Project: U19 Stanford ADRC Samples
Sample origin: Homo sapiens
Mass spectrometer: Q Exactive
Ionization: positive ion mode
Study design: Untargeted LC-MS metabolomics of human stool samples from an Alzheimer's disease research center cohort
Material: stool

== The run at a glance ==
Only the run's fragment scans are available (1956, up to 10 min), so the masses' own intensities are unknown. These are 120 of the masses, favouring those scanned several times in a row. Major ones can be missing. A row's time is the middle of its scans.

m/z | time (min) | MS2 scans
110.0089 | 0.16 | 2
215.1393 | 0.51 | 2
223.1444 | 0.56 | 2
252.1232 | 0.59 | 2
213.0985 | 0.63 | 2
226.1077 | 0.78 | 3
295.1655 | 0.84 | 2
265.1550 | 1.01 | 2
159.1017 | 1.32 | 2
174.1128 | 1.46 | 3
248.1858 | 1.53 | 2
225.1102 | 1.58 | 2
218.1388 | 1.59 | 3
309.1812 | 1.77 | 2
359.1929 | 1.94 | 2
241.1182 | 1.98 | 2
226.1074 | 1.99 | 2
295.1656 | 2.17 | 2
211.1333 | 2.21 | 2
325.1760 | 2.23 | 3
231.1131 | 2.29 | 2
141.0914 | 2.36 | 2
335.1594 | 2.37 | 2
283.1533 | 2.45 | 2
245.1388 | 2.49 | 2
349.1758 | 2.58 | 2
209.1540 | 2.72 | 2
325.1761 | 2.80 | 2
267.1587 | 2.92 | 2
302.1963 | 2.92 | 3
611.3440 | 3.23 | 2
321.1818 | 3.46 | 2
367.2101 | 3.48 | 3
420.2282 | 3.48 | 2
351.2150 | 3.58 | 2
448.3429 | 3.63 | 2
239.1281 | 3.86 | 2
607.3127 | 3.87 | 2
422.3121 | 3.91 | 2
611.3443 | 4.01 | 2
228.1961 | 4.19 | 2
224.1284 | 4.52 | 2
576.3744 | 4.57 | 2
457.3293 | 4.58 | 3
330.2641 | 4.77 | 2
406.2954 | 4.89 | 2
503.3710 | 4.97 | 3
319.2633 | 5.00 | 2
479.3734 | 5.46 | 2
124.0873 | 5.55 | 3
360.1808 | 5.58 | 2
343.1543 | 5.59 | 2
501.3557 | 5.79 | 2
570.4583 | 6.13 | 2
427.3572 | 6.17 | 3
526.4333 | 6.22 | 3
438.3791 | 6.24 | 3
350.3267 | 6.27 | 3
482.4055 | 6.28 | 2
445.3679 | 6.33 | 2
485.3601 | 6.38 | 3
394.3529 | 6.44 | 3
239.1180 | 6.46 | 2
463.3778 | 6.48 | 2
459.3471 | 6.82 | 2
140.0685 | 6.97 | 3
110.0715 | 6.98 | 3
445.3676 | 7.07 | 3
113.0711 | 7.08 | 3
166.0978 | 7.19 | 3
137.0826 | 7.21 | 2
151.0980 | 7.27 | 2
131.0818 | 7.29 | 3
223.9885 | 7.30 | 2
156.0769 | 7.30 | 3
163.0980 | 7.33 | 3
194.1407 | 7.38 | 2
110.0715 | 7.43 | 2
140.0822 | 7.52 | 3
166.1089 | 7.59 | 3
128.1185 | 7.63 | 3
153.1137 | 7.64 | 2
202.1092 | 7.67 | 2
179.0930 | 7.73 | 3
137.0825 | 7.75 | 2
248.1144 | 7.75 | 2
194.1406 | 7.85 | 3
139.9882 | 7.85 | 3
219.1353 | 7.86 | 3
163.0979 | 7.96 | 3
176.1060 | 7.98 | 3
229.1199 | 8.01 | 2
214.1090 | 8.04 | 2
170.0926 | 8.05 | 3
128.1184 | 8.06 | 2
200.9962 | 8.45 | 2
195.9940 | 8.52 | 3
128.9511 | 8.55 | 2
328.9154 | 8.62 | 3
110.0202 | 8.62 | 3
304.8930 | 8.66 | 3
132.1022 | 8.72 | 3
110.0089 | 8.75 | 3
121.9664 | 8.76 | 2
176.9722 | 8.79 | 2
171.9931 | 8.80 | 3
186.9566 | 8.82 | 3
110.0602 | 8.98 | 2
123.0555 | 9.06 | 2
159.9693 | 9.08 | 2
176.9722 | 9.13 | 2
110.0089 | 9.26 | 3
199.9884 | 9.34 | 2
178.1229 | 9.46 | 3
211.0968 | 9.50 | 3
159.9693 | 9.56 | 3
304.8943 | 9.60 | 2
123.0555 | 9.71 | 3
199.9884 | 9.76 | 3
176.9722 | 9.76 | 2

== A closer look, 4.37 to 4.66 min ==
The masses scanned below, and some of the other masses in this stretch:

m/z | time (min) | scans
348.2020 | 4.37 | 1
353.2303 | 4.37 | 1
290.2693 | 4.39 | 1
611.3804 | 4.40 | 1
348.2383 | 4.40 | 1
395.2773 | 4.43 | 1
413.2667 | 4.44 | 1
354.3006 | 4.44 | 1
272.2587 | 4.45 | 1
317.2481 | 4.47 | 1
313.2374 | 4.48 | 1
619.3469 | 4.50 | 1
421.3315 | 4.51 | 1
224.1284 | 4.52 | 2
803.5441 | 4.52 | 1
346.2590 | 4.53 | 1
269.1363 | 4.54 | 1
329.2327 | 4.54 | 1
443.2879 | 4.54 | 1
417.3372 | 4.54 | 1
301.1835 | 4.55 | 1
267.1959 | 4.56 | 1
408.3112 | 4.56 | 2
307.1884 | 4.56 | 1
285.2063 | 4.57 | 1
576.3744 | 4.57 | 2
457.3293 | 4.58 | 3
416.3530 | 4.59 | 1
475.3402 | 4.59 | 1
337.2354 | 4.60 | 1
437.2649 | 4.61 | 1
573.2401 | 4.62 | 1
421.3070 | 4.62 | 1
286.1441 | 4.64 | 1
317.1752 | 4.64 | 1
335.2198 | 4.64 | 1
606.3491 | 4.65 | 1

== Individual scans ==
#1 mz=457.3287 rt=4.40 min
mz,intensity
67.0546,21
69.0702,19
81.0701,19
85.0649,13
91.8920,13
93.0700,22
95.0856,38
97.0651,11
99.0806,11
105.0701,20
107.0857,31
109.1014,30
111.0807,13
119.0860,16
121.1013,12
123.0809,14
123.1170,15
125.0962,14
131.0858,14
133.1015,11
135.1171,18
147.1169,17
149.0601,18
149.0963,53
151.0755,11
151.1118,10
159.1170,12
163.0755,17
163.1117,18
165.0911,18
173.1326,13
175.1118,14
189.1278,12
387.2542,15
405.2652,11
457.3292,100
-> Fragments with one fitting formula: 173.1326 C13H17+, 163.1117 C11H15O+, 159.1170 C12H15+, 151.1118 C10H15O+, 149.0963 C10H13O+, 147.1169 C11H15+, 135.1171 C10H15+, 133.1015 C10H13+, 131.0858 C10H11+, 125.0962 C8H13O+, 123.1170 C9H15+, 123.0809 C8H11O+, 121.1013 C9H13+, 119.0860 C9H11+, 111.0807 C7H11O+, 109.1014 C8H13+, 107.0857 C8H11+, 105.0701 C8H9+, 99.0806 C6H11O+, 97.0651 C6H9O+, 95.0856 C7H11+, 93.0700 C7H9+, 85.0649 C5H9O+, 81.0701 C6H9+, 69.0702 C5H9+, 67.0546 C5H7+. Tentative formulas, best first: C24H45N2O6+, score 0.17.

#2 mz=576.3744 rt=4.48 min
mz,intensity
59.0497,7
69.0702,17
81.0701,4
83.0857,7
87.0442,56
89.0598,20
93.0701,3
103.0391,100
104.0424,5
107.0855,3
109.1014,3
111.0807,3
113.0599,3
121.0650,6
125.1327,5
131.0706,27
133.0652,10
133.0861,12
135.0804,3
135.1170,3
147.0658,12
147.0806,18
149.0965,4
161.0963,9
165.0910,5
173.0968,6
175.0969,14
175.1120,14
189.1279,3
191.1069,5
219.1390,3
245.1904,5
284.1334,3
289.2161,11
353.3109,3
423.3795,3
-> C29H54NO10+; most likely C29H50O10 as [M+NH4]+. No structure assigned.
Assigned peaks: 59.0497: C3H7O+; 69.0702: C5H9+; 83.0857: C6H11+; 87.0442: C4H7O2+; 89.0598: C4H9O2+; 103.0391: C4H7O3+; 121.0650: C8H9O+; 125.1327: C9H17+; 131.0706: C6H11O3+; 133.0652: C9H9O+; 133.0861: C6H13O3+; 147.0658: C6H11O4+; 147.0806: C10H11O+; 149.0965: C10H13O+; 161.0963: C11H13O+; 165.0910: C10H13O2+; 173.0968: C12H13O+; 175.0969: C8H15O4+; 175.1120: C12H15O+; 191.1069: C12H15O2+; 245.1904: C17H25O+; 289.2161: C19H29O2+

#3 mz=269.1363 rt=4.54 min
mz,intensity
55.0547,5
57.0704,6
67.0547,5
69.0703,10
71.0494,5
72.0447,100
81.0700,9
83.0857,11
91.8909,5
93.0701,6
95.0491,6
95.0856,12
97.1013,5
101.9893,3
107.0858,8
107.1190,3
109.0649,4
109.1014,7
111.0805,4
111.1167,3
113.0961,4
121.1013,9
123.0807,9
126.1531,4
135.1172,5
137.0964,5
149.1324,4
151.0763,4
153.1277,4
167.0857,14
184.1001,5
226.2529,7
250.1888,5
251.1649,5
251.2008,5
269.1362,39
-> Tentative composition C12H22NaO5+. The call may need more than this one scan. Some main peaks are unassigned, so the spectrum may be mixed.

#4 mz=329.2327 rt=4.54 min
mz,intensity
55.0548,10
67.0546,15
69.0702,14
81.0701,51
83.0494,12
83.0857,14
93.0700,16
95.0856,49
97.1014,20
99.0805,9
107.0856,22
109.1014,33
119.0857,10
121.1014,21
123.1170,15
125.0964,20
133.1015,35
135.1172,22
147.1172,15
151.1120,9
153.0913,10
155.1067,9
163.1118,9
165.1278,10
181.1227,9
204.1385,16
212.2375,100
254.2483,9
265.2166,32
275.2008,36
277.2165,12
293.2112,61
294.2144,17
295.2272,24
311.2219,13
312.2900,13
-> Composition C18H33O5+; not identified further. Likely class: Fatty Acyls.
Assigned peaks: 55.0548: C4H7+; 67.0546: C5H7+; 69.0702: C5H9+; 81.0701: C6H9+; 83.0494: C5H7O+; 83.0857: C6H11+; 93.0700: C7H9+; 95.0856: C7H11+; 97.1014: C7H13+; 99.0805: C6H11O+; 107.0856: C8H11+; 109.1014: C8H13+; 119.0857: C9H11+; 121.1014: C9H13+; 123.1170: C9H15+; 125.0964: C8H13O+; 133.1015: C10H13+; 135.1172: C10H15+; 147.1172: C11H15+; 151.1120: C10H15O+; 153.0913: C9H13O2+; 155.1067: C9H15O2+; 163.1118: C11H15O+; 165.1278: C11H17O+; 181.1227: C11H17O2+; 265.2166: C17H29O2+ (loss of CH2O2 + H2O); 275.2008: C18H27O2+ (loss of 3 H2O); 293.2112: C18H29O3+ (loss of 2 H2O); 311.2219: C18H31O4+ (loss of H2O)

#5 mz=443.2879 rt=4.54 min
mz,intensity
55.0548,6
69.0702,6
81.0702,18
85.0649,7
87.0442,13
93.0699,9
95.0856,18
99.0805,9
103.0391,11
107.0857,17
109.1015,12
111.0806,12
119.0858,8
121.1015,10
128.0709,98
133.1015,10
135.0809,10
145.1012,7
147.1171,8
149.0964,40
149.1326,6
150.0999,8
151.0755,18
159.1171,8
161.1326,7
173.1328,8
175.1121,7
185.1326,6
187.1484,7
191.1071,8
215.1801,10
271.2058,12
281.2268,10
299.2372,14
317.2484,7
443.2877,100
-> C24H40N2NaO4+; most likely C24H40N2O4 as [M+Na]+. No structure assigned. Another ion of the same compound would help confirm this.
Assigned peaks: 55.0548: C4H7+; 69.0702: C5H9+; 81.0702: C6H9+; 85.0649: C5H9O+; 87.0442: C4H7O2+; 93.0699: C7H9+; 95.0856: C7H11+; 99.0805: C6H11O+; 103.0391: C4H7O3+; 107.0857: C8H11+; 109.1015: C8H13+; 111.0806: C7H11O+; 119.0858: C9H11+; 121.1015: C9H13+; 128.0709: C6H10NO2+; 133.1015: C10H13+; 135.0809: C9H11O+; 145.1012: C11H13+; 147.1171: C11H15+; 149.0964: C10H13O+; 149.1326: C11H17+; 151.0755: C9H11O2+; 159.1171: C12H15+; 161.1326: C12H17+; 173.1328: C13H17+; 175.1121: C12H15O+; 185.1326: C14H17+; 187.1484: C14H19+; 191.1071: C12H15O2+; 215.1801: C16H23+; 271.2058: C19H27O+; 281.2268: C21H29+; 299.2372: C21H31O+; 317.2484: C21H33O2+; 443.2877: C24H40N2NaO4+ (precursor)

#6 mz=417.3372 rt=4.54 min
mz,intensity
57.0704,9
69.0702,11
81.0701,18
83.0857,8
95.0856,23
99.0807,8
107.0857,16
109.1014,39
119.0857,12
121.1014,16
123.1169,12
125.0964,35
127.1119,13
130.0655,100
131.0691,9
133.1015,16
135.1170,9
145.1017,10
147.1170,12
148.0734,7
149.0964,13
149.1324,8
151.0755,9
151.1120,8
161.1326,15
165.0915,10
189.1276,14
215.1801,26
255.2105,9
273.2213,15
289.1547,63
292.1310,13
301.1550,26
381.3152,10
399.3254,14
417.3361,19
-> Composition C27H45O3+; not identified further.
Assigned peaks: 57.0704: C4H9+; 69.0702: C5H9+; 81.0701: C6H9+; 83.0857: C6H11+; 95.0856: C7H11+; 99.0807: C6H11O+; 107.0857: C8H11+; 109.1014: C8H13+; 119.0857: C9H11+; 121.1014: C9H13+; 123.1169: C9H15+; 125.0964: C8H13O+; 127.1119: C8H15O+; 133.1015: C10H13+; 135.1170: C10H15+; 145.1017: C11H13+; 147.1170: C11H15+; 149.0964: C10H13O+; 149.1324: C11H17+; 151.0755: C9H11O2+; 151.1120: C10H15O+; 161.1326: C12H17+; 165.0915: C10H13O2+; 189.1276: C13H17O+; 215.1801: C16H23+; 255.2105: C19H27+; 273.2213: C19H29O+; 381.3152: C27H41O+ (loss of 2 H2O); 399.3254: C27H43O2+ (loss of H2O); 417.3361: C27H45O3+ (precursor)

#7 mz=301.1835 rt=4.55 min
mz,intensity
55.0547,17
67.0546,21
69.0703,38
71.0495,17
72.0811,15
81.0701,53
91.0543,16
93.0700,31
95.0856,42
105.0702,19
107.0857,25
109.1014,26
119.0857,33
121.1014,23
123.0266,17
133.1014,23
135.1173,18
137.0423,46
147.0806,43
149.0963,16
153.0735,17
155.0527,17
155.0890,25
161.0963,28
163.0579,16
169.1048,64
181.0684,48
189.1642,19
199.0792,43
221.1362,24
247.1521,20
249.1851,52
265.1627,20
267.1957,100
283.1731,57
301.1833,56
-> The ion is best explained as C16H29O3S+.
Assigned peaks: 55.0547: C4H7+; 67.0546: C5H7+; 69.0703: C5H9+; 71.0495: C4H7O+; 81.0701: C6H9+; 91.0543: C7H7+; 93.0700: C7H9+; 95.0856: C7H11+; 105.0702: C8H9+; 107.0857: C8H11+; 109.1014: C8H13+; 119.0857: C9H11+; 121.1014: C9H13+; 123.0266: C7H7S+; 133.1014: C10H13+; 135.1173: C10H15+; 137.0423: C8H9S+; 147.0806: C10H11O+; 149.0963: C10H13O+; 153.0735: C9H13S+; 155.0527: C8H11OS+; 155.0890: C9H15S+; 161.0963: C11H13O+; 163.0579: C10H11S+; 169.1048: C10H17S+; 189.1642: C14H21+; 199.0792: C10H15O2S+; 247.1521: C16H23S+ (loss of 3 H2O); 249.1851: C16H25O2+; 265.1627: C16H25OS+ (loss of 2 H2O); 267.1957: C16H27O3+ (loss of H2S); 283.1731: C16H27O2S+ (loss of H2O); 301.1833: C16H29O3S+ (precursor)

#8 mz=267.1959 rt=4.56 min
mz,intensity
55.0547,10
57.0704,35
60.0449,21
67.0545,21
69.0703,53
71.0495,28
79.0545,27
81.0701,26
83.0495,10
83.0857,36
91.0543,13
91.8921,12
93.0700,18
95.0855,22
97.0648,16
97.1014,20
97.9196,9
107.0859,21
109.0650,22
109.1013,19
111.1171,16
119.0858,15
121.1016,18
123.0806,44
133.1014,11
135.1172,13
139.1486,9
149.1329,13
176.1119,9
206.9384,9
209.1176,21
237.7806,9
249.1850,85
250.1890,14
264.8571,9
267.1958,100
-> Composition C16H27O3+; not identified further.
Assigned peaks: 55.0547: C4H7+; 57.0704: C4H9+; 67.0545: C5H7+; 69.0703: C5H9+; 71.0495: C4H7O+; 79.0545: C6H7+; 81.0701: C6H9+; 83.0495: C5H7O+; 83.0857: C6H11+; 91.0543: C7H7+; 93.0700: C7H9+; 95.0855: C7H11+; 97.0648: C6H9O+; 97.1014: C7H13+; 107.0859: C8H11+; 109.0650: C7H9O+; 109.1013: C8H13+; 111.1171: C8H15+; 119.0858: C9H11+; 121.1016: C9H13+; 123.0806: C8H11O+; 133.1014: C10H13+; 135.1172: C10H15+; 139.1486: C10H19+; 149.1329: C11H17+; 209.1176: C12H17O3+ (loss of C4H10); 249.1850: C16H25O2+ (loss of H2O); 267.1958: C16H27O3+ (precursor)

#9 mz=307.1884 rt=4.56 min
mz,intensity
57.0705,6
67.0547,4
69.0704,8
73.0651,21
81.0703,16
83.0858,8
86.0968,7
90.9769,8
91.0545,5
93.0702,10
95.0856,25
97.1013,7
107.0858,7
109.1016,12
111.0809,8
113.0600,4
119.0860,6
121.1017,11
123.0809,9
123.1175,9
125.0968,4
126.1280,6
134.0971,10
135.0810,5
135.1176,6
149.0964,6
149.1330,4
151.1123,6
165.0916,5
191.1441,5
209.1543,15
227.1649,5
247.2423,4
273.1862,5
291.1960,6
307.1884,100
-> Fragments with one fitting formula: 151.1123 C10H15O+, 149.1330 C11H17+, 135.1176 C10H15+, 134.0971 C9H12N+, 126.1280 C8H16N+, 125.0968 C8H13O+, 123.1175 C9H15+, 123.0809 C8H11O+, 121.1017 C9H13+, 113.0600 C6H9O2+, 111.0809 C7H11O+, 109.1016 C8H13+, 107.0858 C8H11+, 97.1013 C7H13+, 95.0856 C7H11+, 93.0702 C7H9+, 91.0545 C7H7+, 86.0968 C5H12N+, 83.0858 C6H11+, 81.0703 C6H9+, 73.0651 C4H9O+, 69.0704 C5H9+, 67.0547 C5H7+, 57.0705 C4H9+.

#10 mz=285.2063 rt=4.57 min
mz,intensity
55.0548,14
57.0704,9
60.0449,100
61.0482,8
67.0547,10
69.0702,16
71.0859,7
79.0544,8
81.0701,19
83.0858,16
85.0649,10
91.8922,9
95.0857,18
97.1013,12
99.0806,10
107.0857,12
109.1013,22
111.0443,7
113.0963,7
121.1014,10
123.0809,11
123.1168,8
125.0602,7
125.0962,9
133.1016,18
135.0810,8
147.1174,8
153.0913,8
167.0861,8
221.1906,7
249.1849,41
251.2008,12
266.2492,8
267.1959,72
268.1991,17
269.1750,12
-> C16H29O4+; most likely C16H28O4 as [M+H]+. No structure assigned.
Assigned peaks: 55.0548: C4H7+; 57.0704: C4H9+; 67.0547: C5H7+; 69.0702: C5H9+; 71.0859: C5H11+; 79.0544: C6H7+; 81.0701: C6H9+; 83.0858: C6H11+; 85.0649: C5H9O+; 95.0857: C7H11+; 97.1013: C7H13+; 99.0806: C6H11O+; 107.0857: C8H11+; 109.1013: C8H13+; 111.0443: C6H7O2+; 113.0963: C7H13O+; 121.1014: C9H13+; 123.0809: C8H11O+; 123.1168: C9H15+; 125.0602: C7H9O2+; 125.0962: C8H13O+; 133.1016: C10H13+; 135.0810: C9H11O+; 147.1174: C11H15+; 153.0913: C9H13O2+; 221.1906: C15H25O+ (loss of CH2O2 + H2O); 249.1849: C16H25O2+ (loss of 2 H2O); 267.1959: C16H27O3+ (loss of H2O); 269.1750: C15H25O4+ (loss of CH4)

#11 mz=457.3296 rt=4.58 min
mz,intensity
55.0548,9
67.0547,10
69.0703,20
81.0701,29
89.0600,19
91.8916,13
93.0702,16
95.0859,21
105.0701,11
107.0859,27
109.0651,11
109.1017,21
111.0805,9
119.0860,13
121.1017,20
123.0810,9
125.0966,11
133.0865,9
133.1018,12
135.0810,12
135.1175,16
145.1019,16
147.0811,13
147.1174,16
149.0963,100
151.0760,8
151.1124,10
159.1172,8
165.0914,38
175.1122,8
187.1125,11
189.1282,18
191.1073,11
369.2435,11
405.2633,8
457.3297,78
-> Tentative composition C27H46NaO4+. Another ion of the same compound would help confirm this.
Assigned peaks: 55.0548: C4H7+; 67.0547: C5H7+; 69.0703: C5H9+; 81.0701: C6H9+; 93.0702: C7H9+; 95.0859: C7H11+; 105.0701: C8H9+; 107.0859: C8H11+; 109.0651: C7H9O+; 109.1017: C8H13+; 111.0805: C7H11O+; 119.0860: C9H11+; 121.1017: C9H13+; 123.0810: C8H11O+; 125.0966: C8H13O+; 133.1018: C10H13+; 135.0810: C9H11O+; 135.1175: C10H15+; 145.1019: C11H13+; 147.0811: C10H11O+; 147.1174: C11H15+; 149.0963: C10H13O+; 151.0760: C9H11O2+; 151.1124: C10H15O+; 159.1172: C12H15+; 165.0914: C10H13O2+; 175.1122: C12H15O+; 187.1125: C13H15O+; 189.1282: C13H17O+; 191.1073: C12H15O2+; 457.3297: C27H46NaO4+ (precursor)

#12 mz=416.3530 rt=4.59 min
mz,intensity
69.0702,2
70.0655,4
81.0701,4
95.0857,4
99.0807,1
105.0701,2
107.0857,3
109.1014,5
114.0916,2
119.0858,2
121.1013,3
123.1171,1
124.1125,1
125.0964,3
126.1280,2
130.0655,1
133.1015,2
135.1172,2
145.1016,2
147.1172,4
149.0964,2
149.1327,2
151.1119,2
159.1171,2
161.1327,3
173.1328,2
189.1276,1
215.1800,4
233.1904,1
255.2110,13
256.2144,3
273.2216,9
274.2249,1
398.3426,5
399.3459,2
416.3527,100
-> Tentative: Tomatidine (C27H45NO2, [M+H]+), C12CCC3(C)C(CC4OC5(CCC(C)CN5)C(C)C43)C1CCC1CC(O)CCC12C, or a close isomer.
Assigned peaks: 69.0702: C5H9+; 70.0655: C4H8N+; 81.0701: C6H9+; 95.0857: C7H11+; 105.0701: C8H9+; 107.0857: C8H11+; 109.1014: C8H13+; 114.0916: C6H12NO+; 119.0858: C9H11+; 121.1013: C9H13+; 123.1171: C9H15+; 124.1125: C8H14N+; 126.1280: C8H16N+; 133.1015: C10H13+; 135.1172: C10H15+; 145.1016: C11H13+; 147.1172: C11H15+; 149.1327: C11H17+; 151.1119: C10H15O+; 159.1171: C12H15+; 161.1327: C12H17+; 173.1328: C13H17+; 215.1800: C16H23+; 255.2110: C19H27+; 273.2216: C19H29O+; 398.3426: C27H44NO+ (loss of H2O); 416.3527: C27H46NO2+ (precursor)

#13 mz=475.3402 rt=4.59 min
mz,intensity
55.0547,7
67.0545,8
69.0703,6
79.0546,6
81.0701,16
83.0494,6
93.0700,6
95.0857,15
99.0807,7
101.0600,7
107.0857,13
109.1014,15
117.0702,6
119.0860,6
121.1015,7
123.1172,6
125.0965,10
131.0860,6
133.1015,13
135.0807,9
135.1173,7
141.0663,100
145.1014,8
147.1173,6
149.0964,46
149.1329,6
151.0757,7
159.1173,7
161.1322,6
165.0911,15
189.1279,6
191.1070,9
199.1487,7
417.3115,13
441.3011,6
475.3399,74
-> Fragments with one fitting formula: 161.1322 C12H17+, 159.1173 C12H15+, 151.0757 C9H11O2+, 149.1329 C11H17+, 149.0964 C10H13O+, 147.1173 C11H15+, 145.1014 C11H13+, 141.0663 C6H9N2O2+, 135.1173 C10H15+, 135.0807 C9H11O+, 133.1015 C10H13+, 131.0860 C10H11+, 125.0965 C8H13O+, 123.1172 C9H15+, 121.1015 C9H13+, 119.0860 C9H11+, 117.0702 C9H9+, 109.1014 C8H13+, 107.0857 C8H11+, 101.0600 C5H9O2+, 99.0807 C6H11O+, 95.0857 C7H11+, 93.0700 C7H9+, 83.0494 C5H7O+, 81.0701 C6H9+, 79.0546 C6H7+, 69.0703 C5H9+, 67.0545 C5H7+, 55.0547 C4H7+. Tentative formulas, best first: C25H43N6O3+, score 0.10.

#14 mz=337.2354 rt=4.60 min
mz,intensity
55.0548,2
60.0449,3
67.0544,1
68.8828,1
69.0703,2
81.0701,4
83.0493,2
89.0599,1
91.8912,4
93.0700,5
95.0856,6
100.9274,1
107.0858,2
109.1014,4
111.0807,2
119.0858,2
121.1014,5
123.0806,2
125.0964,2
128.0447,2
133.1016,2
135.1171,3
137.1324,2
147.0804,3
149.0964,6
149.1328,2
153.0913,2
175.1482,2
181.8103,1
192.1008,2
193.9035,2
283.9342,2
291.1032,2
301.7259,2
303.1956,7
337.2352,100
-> Composition C18H34NaO4+; not identified further. Another ion of the same compound would help confirm this.
Assigned peaks: 55.0548: C4H7+; 67.0544: C5H7+; 69.0703: C5H9+; 81.0701: C6H9+; 83.0493: C5H7O+; 93.0700: C7H9+; 95.0856: C7H11+; 107.0858: C8H11+; 109.1014: C8H13+; 111.0807: C7H11O+; 119.0858: C9H11+; 121.1014: C9H13+; 123.0806: C8H11O+; 125.0964: C8H13O+; 133.1016: C10H13+; 135.1171: C10H15+; 137.1324: C10H17+; 147.0804: C10H11O+; 149.0964: C10H13O+; 149.1328: C11H17+; 153.0913: C9H13O2+; 175.1482: C13H19+; 337.2352: C18H34NaO4+ (precursor)

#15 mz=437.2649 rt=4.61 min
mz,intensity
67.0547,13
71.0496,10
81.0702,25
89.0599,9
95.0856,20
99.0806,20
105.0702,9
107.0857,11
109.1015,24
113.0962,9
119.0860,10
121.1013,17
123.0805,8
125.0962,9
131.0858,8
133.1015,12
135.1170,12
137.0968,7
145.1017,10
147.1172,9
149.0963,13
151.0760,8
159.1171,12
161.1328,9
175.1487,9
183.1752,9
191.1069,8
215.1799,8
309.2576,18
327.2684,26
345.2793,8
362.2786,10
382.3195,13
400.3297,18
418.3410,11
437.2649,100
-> Fragments with one fitting formula: 161.1328 C12H17+, 159.1171 C12H15+, 151.0760 C9H11O2+, 149.0963 C10H13O+, 147.1172 C11H15+, 145.1017 C11H13+, 137.0968 C9H13O+, 135.1170 C10H15+, 133.1015 C10H13+, 131.0858 C10H11+, 125.0962 C8H13O+, 123.0805 C8H11O+, 121.1013 C9H13+, 119.0860 C9H11+, 113.0962 C7H13O+, 109.1015 C8H13+, 107.0857 C8H11+, 105.0702 C8H9+, 99.0806 C6H11O+, 95.0856 C7H11+, 89.0599 C4H9O2+, 81.0702 C6H9+, 71.0496 C4H7O+, 67.0547 C5H7+.

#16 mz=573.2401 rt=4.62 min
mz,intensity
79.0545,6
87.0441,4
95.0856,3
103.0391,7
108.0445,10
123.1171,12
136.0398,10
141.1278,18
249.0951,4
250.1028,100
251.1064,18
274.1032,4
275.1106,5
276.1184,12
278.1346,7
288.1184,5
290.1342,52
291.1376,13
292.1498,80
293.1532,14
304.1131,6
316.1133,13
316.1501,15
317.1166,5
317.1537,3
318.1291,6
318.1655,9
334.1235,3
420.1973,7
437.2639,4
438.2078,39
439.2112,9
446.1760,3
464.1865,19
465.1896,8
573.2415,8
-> C33H34FN2O6+; most likely C33H33FN2O6 as [M+H]+. No structure assigned.
Assigned peaks: 79.0545: C6H7+; 87.0441: C4H7O2+; 103.0391: C4H7O3+; 108.0445: C6H6NO+; 123.1171: C9H15+; 141.1278: C9H17O+; 250.1028: C17H13FN+; 276.1184: C19H15FN+; 278.1346: C19H17FN+; 288.1184: C20H15FN+; 290.1342: C20H17FN+; 292.1498: C20H19FN+; 316.1501: C22H19FN+; 318.1655: C22H21FN+; 437.2639: C32H34F+; 573.2415: C33H34FN2O6+ (precursor)

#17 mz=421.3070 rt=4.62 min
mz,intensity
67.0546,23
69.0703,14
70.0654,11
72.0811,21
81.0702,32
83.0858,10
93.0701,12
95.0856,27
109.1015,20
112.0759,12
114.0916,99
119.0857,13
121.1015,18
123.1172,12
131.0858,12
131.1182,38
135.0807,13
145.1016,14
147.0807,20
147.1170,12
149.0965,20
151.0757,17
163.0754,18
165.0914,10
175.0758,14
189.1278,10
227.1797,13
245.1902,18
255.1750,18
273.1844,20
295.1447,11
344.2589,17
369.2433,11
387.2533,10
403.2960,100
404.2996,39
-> C24H41N2O4+; most likely C24H40N2O4 as [M+H]+. No structure assigned.
Assigned peaks: 67.0546: C5H7+; 69.0703: C5H9+; 70.0654: C4H8N+; 72.0811: C4H10N+; 81.0702: C6H9+; 83.0858: C6H11+; 93.0701: C7H9+; 95.0856: C7H11+; 109.1015: C8H13+; 112.0759: C6H10NO+; 114.0916: C6H12NO+; 119.0857: C9H11+; 121.1015: C9H13+; 123.1172: C9H15+; 131.0858: C10H11+; 131.1182: C6H15N2O+; 135.0807: C9H11O+; 145.1016: C11H13+; 147.0807: C10H11O+; 147.1170: C11H15+; 149.0965: C10H13O+; 151.0757: C9H11O2+; 163.0754: C10H11O2+; 165.0914: C10H13O2+; 175.0758: C11H11O2+; 189.1278: C13H17O+; 227.1797: C17H23+; 245.1902: C17H25O+; 273.1844: C18H25O2+; 344.2589: C22H34NO2+ (loss of C2H7NO2); 403.2960: C24H39N2O3+ (loss of H2O)

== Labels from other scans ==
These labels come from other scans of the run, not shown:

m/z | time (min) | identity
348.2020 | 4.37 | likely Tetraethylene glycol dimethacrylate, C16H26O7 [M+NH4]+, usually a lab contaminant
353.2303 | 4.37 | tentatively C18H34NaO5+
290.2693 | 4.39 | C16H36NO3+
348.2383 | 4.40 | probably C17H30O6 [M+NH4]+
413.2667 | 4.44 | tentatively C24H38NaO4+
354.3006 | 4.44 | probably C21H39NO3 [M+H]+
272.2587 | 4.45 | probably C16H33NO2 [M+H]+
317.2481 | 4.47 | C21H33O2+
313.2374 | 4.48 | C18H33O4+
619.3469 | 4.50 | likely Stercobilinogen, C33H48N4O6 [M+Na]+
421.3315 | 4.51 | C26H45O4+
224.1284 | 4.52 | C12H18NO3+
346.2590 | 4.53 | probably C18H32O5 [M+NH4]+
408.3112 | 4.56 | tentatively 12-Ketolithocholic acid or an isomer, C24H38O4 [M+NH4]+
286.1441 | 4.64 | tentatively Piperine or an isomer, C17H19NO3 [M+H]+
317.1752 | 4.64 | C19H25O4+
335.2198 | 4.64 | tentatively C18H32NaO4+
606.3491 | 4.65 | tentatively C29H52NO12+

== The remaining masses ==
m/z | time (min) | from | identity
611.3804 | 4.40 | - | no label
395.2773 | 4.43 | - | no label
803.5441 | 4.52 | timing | probably [2M+Na]+ of the molecule that gives 408.3112 (tentatively 12-Ketolithocholic acid or an isomer)
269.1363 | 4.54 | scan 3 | tentatively C12H22NaO5+ (the spectrum may be mixed)
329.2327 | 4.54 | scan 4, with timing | probably [M+H]+ of the molecule that gives 346.2590 (C18H32O5)
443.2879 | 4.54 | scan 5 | probably C24H40N2O4 [M+Na]+
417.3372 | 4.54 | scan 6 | C27H45O3+
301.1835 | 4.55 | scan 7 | C16H29O3S+
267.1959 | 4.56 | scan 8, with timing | probably [M+H-H2O]+ of the molecule that gives 285.2063 (C16H28O4)
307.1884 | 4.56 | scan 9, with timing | probably [M+Na]+ of the molecule that gives 285.2063 (C16H28O4)
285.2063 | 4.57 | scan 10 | probably C16H28O4 [M+H]+
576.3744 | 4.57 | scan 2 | probably C29H50O10 [M+NH4]+
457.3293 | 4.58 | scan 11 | tentatively C27H46NaO4+
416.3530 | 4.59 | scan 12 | tentatively Tomatidine or an isomer, C27H45NO2 [M+H]+
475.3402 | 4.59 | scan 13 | no label
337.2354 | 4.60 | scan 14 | probably C18H34NaO4+
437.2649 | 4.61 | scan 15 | no label
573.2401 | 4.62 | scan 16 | probably C33H33FN2O6 [M+H]+
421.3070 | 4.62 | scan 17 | probably C24H40N2O4 [M+H]+

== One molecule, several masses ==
- At 4.53 min, 2 masses probably come from one molecule, C18H32O5: 346.2590 [M+NH4]+ and 329.2327 [M+H]+.
- At 4.56 min, 2 masses probably come from one molecule, tentatively 12-Ketolithocholic acid or an isomer (C24H38O4): 408.3112 [M+NH4]+ and 803.5441 [2M+Na]+.
- At 4.57 min, 3 masses probably come from one molecule, C16H28O4: 285.2063 [M+H]+, 307.1884 [M+Na]+ and 267.1959 [M+H-H2O]+.